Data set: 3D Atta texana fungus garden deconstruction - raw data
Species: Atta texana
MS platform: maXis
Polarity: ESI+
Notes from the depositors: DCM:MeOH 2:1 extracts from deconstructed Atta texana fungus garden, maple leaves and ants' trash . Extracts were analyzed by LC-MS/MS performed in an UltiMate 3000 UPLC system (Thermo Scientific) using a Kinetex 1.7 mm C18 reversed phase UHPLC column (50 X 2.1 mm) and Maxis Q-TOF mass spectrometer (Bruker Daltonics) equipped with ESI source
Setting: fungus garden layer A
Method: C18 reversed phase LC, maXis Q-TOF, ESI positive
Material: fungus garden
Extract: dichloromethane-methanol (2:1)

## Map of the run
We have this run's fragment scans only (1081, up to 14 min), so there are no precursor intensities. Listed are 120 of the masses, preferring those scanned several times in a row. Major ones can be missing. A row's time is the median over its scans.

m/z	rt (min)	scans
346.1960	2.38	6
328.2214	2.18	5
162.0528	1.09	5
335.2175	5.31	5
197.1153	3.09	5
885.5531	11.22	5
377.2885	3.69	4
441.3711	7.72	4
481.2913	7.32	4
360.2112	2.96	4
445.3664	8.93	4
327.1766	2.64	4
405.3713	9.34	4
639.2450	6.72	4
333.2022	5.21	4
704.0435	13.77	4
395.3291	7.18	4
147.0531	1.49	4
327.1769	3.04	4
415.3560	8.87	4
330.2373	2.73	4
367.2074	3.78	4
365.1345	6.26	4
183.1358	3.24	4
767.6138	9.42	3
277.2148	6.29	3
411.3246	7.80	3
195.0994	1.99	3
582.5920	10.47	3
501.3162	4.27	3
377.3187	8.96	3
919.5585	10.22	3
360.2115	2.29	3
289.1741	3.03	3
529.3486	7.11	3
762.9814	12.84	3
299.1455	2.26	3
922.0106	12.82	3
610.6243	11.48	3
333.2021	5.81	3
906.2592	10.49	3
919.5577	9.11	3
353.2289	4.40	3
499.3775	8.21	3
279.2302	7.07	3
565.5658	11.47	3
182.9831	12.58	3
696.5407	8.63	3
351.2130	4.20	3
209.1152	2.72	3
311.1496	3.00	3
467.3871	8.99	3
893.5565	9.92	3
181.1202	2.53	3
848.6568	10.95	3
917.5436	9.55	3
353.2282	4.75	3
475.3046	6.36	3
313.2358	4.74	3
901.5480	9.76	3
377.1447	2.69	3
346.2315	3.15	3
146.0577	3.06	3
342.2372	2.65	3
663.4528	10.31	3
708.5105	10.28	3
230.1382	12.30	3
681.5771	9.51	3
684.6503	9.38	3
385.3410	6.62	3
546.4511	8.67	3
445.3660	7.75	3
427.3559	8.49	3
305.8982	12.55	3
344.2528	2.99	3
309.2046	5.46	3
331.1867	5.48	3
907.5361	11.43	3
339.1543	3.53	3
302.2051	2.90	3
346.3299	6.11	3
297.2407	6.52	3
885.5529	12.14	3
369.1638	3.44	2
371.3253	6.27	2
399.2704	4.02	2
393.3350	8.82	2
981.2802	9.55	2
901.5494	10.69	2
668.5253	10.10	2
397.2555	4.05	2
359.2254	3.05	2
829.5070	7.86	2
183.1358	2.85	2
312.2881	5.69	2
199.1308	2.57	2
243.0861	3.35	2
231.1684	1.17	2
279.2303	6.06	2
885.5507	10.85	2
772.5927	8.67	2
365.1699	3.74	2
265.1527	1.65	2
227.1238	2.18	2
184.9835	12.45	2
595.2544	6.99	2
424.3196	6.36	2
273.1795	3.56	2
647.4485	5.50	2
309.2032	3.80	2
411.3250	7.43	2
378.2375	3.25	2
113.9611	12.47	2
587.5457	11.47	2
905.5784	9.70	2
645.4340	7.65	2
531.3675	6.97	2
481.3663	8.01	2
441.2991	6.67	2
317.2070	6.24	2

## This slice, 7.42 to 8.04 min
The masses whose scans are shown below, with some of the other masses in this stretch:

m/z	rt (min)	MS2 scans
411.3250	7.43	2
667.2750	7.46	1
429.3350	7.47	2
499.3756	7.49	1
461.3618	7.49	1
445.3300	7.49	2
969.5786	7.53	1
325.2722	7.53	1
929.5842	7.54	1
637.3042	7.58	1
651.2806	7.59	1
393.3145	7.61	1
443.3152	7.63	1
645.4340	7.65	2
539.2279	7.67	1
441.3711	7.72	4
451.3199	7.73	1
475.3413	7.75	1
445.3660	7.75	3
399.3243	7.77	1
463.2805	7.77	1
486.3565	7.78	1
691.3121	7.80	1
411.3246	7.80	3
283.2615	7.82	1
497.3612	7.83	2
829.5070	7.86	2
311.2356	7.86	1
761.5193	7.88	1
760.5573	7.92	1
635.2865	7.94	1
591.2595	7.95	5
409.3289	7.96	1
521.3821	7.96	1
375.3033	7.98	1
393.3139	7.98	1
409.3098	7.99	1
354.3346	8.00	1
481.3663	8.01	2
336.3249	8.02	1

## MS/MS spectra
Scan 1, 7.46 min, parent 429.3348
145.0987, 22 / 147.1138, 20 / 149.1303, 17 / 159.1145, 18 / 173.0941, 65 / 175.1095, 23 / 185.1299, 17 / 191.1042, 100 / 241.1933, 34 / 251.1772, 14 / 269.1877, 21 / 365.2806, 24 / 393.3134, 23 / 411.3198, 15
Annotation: Composition C28H45O3+; not identified further. This scan alone may not settle the call. Some main peaks are unassigned, so the spectrum may be mixed.

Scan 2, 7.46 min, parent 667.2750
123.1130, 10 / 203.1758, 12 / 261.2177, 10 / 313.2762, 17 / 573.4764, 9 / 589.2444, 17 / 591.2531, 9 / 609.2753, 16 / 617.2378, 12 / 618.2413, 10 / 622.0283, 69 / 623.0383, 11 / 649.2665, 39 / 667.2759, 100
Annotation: Tentative composition C37H39N4O8+.

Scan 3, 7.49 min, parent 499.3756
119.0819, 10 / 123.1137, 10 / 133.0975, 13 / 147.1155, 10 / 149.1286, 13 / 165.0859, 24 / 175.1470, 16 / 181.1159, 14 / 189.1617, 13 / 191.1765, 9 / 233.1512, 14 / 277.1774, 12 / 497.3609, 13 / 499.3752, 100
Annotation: Composition C32H51O4+; not identified further. This scan alone may not settle the call.

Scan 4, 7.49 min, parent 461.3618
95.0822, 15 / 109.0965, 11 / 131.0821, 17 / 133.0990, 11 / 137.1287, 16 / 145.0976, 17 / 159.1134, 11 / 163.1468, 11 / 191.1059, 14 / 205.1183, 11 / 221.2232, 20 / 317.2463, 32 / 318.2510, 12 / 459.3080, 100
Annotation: Tentative composition C29H49O4+. Some main peaks are unassigned, so the spectrum may be mixed.

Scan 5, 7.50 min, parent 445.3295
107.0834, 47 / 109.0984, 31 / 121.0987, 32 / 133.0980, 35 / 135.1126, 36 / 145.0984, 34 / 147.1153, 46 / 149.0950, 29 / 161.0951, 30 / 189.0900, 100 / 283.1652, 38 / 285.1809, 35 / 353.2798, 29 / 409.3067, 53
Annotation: Tentative composition C28H45O4+. This scan alone may not settle the call. Some main peaks are unassigned, so the spectrum may be mixed.

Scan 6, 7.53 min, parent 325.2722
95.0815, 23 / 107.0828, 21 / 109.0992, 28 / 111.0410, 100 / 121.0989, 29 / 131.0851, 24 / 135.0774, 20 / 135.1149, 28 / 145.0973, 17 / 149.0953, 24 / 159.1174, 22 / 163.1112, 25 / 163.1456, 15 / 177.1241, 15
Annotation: Tentative composition C20H37O3+. This scan alone may not settle the call. Some main peaks are unassigned, so the spectrum may be mixed.

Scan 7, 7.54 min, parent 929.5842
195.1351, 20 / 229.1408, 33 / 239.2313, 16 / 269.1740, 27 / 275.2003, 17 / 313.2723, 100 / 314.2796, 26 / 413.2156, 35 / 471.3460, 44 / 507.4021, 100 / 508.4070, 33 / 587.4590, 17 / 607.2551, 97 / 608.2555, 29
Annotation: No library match. No confident formula.

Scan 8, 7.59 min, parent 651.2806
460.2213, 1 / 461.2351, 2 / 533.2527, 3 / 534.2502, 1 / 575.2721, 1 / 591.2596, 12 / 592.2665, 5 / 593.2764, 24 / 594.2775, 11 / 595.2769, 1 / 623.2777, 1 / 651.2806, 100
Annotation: Tentative composition C37H39N4O7+. This scan alone may not settle the call.

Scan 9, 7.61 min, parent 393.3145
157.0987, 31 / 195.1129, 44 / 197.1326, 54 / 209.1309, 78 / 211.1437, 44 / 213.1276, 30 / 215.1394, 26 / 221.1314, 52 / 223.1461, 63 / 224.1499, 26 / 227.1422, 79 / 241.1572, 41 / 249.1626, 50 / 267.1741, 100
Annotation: Tentative composition C28H41O+. Another ion of the same compound would help confirm this.

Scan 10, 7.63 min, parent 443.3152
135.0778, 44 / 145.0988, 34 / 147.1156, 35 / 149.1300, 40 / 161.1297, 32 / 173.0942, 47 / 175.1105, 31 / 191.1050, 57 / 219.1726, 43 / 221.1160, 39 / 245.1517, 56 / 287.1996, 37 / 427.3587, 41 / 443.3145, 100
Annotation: Composition C28H43O4+; not identified further. This scan alone may not settle the call. Some main peaks are unassigned, so the spectrum may be mixed.

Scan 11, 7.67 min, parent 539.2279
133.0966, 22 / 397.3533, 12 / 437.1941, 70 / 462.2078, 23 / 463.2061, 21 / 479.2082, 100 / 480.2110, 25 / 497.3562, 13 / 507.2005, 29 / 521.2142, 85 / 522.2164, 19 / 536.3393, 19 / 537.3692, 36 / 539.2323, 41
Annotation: Tentative composition C30H35O9+.
Chance of each structure for C30H34O9 [M+H]+: COc1ccc(C2CC(=O)Oc3cc4c(c(O)c32)C(=O)OC(C)CCCC(=O)CCCC=C4)c(OC)c1OC, p=14% | COc1cc(C2CC(=O)Oc3cc4c(c(O)c32)C(=O)OC(C)CCCC(=O)CCCC=C4)cc(OC)c1OC, p=12% | not listed, p=74%

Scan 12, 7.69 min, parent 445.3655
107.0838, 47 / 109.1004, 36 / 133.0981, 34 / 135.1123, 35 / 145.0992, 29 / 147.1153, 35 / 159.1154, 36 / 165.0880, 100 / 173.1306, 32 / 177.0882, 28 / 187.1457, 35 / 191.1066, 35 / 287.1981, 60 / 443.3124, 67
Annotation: Composition C29H49O3+; not identified further. This scan alone may not settle the call. Some main peaks are unassigned, so the spectrum may be mixed.

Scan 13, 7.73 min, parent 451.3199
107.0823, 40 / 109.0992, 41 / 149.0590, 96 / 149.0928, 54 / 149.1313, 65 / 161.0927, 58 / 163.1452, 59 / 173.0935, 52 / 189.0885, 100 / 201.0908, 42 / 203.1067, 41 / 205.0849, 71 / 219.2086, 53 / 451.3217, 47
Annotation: Tentative composition C30H43O3+. This scan alone may not settle the call. Some main peaks are unassigned, so the spectrum may be mixed.

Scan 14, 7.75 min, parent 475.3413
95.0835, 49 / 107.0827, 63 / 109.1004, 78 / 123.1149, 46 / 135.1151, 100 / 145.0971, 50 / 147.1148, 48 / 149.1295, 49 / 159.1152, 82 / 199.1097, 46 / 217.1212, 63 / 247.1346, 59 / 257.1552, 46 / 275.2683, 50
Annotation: Tentative composition C29H47O5+. This scan alone may not settle the call. Some main peaks are unassigned, so the spectrum may be mixed.

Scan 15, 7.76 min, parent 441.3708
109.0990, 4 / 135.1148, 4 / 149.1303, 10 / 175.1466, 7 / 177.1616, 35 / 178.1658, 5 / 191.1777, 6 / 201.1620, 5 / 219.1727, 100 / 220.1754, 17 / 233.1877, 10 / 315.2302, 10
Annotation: Composition C30H49O2+; not identified further. This scan alone may not settle the call.

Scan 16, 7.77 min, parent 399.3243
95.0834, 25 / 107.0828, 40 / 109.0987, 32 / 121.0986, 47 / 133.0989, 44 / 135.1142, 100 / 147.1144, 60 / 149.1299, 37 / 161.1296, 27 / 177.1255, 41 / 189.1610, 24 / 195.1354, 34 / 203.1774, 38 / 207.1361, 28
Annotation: Tentative composition C27H43O2+. This scan alone may not settle the call. Some main peaks are unassigned, so the spectrum may be mixed.

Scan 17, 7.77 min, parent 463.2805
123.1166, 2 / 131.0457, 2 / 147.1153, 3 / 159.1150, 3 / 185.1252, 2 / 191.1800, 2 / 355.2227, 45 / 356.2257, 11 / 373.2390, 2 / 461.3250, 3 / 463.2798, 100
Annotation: Tentative composition C28H40NaO4+. Class: Prenol lipids.
Chance of each structure for C28H40O4 [M+Na]+: Jiangxienone, CC(C)C(C)C=CC(C)C1CCC2C(=CC(=O)OC3(C)CCC=CC3=O)C(=O)CCC21C, p=38% | not listed, p=62%

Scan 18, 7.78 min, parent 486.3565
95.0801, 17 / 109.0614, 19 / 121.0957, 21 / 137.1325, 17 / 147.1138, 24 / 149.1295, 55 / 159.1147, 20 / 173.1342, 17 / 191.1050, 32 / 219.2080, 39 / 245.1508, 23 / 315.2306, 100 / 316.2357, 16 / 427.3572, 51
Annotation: Tentative composition C30H48NO4+. Some main peaks are unassigned, so the spectrum may be mixed.

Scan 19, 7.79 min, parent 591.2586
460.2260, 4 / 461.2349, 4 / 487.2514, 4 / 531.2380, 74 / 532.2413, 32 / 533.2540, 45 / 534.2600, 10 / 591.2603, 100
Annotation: Likely formula C35H34N4O5 ([M+H]+, ion C35H35N4O5+). This scan alone may not settle the call.

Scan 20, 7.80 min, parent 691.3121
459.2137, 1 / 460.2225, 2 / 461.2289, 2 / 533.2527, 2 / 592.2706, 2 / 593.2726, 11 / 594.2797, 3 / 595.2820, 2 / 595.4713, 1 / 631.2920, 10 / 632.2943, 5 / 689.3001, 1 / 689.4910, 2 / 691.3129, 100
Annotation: Tentative composition C40H43N4O7+. This scan alone may not settle the call.

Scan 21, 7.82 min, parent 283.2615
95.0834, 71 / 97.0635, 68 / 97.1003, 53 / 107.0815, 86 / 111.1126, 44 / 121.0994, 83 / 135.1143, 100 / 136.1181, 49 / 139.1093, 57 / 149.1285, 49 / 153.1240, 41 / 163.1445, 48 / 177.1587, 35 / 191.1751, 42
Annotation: Composition C18H35O2+; not identified further. This scan alone may not settle the call. Some main peaks are unassigned, so the spectrum may be mixed.

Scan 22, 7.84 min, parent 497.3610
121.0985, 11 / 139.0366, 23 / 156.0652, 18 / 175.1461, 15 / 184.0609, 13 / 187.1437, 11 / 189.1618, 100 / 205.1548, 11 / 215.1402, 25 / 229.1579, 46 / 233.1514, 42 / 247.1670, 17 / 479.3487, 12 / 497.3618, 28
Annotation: Composition C32H49O4+; not identified further. This scan alone may not settle the call. Some main peaks are unassigned, so the spectrum may be mixed.

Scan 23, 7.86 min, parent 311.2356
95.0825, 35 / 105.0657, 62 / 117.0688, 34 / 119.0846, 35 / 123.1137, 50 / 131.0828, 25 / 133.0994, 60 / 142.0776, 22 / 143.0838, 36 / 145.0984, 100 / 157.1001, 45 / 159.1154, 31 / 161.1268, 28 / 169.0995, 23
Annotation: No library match. No confident formula. Low-mass fragments fit 119.0846 C9H11+, 105.0657 C3H9N2O2+.

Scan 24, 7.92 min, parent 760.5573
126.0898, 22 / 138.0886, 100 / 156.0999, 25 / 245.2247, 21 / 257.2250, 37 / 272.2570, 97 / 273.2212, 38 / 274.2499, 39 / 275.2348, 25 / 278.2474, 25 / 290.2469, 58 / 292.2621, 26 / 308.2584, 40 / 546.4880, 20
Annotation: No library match. No confident formula.

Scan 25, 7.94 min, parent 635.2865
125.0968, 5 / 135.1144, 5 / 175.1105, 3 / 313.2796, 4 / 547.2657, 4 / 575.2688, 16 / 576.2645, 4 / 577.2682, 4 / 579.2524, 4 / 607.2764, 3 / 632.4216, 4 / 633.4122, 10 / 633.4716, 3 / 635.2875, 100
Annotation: Tentative composition C37H39N4O6+. This scan alone may not settle the call.

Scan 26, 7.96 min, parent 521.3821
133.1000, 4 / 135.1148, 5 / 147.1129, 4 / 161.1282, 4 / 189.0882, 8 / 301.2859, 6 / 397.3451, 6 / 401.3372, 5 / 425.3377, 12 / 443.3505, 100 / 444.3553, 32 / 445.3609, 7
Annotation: Likely formula C31H52O6 ([M+H]+, ion C31H53O6+).
Chance of each structure for C31H52O6 [M+H]+: CC(=O)OC1CC(C)C(O)(CCC2=CC(=O)OC2)C2(CCCC(C)CCC(C)C)C(O)CCC(C)(C)C12, p=18% | not listed, p=82%

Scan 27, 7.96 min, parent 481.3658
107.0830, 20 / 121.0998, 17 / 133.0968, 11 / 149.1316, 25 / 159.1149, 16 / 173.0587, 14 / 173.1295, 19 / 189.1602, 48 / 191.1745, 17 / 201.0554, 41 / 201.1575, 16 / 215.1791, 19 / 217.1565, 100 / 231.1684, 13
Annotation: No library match. No confident formula. Low-mass fragments fit 149.1316 C11H17+.

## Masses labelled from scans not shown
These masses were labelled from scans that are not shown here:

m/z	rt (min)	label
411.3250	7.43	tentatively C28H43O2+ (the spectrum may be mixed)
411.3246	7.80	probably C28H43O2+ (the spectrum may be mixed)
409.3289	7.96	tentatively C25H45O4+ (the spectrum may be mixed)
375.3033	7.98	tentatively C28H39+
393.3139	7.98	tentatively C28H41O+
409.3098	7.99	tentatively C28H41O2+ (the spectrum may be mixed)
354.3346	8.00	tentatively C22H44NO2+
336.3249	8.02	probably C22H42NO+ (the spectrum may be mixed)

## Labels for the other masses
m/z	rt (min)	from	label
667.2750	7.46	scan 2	tentatively C37H39N4O8+
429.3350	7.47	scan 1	probably C28H45O3+ (the spectrum may be mixed)
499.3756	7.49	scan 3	probably C32H51O4+
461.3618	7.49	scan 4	tentatively C29H49O4+ (the spectrum may be mixed)
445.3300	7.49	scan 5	tentatively C28H45O4+ (the spectrum may be mixed)
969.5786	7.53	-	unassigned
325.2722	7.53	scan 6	tentatively C20H37O3+ (the spectrum may be mixed)
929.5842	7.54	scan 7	unassigned
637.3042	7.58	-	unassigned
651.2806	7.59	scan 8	tentatively C37H39N4O7+
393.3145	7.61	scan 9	tentatively C28H41O+
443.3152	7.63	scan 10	probably C28H43O4+ (the spectrum may be mixed)
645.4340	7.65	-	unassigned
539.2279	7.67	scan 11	tentatively C30H35O9+
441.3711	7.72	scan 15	probably C30H49O2+
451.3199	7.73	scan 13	tentatively C30H43O3+ (the spectrum may be mixed)
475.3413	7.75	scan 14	tentatively C29H47O5+ (the spectrum may be mixed)
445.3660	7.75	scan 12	probably C29H49O3+ (the spectrum may be mixed)
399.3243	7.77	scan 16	tentatively C27H43O2+ (the spectrum may be mixed)
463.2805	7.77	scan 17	tentatively C28H40NaO4+
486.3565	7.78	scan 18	tentatively C30H48NO4+ (the spectrum may be mixed)
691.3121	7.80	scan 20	tentatively C40H43N4O7+
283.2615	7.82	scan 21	probably C18H35O2+ (the spectrum may be mixed)
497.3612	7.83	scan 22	probably C32H49O4+ (the spectrum may be mixed)
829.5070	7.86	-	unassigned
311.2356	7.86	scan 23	unassigned
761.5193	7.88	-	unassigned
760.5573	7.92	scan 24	unassigned
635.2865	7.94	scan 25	tentatively C37H39N4O6+
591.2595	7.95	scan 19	probably C35H34N4O5 [M+H]+
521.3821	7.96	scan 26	probably C31H52O6 [M+H]+
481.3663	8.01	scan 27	unassigned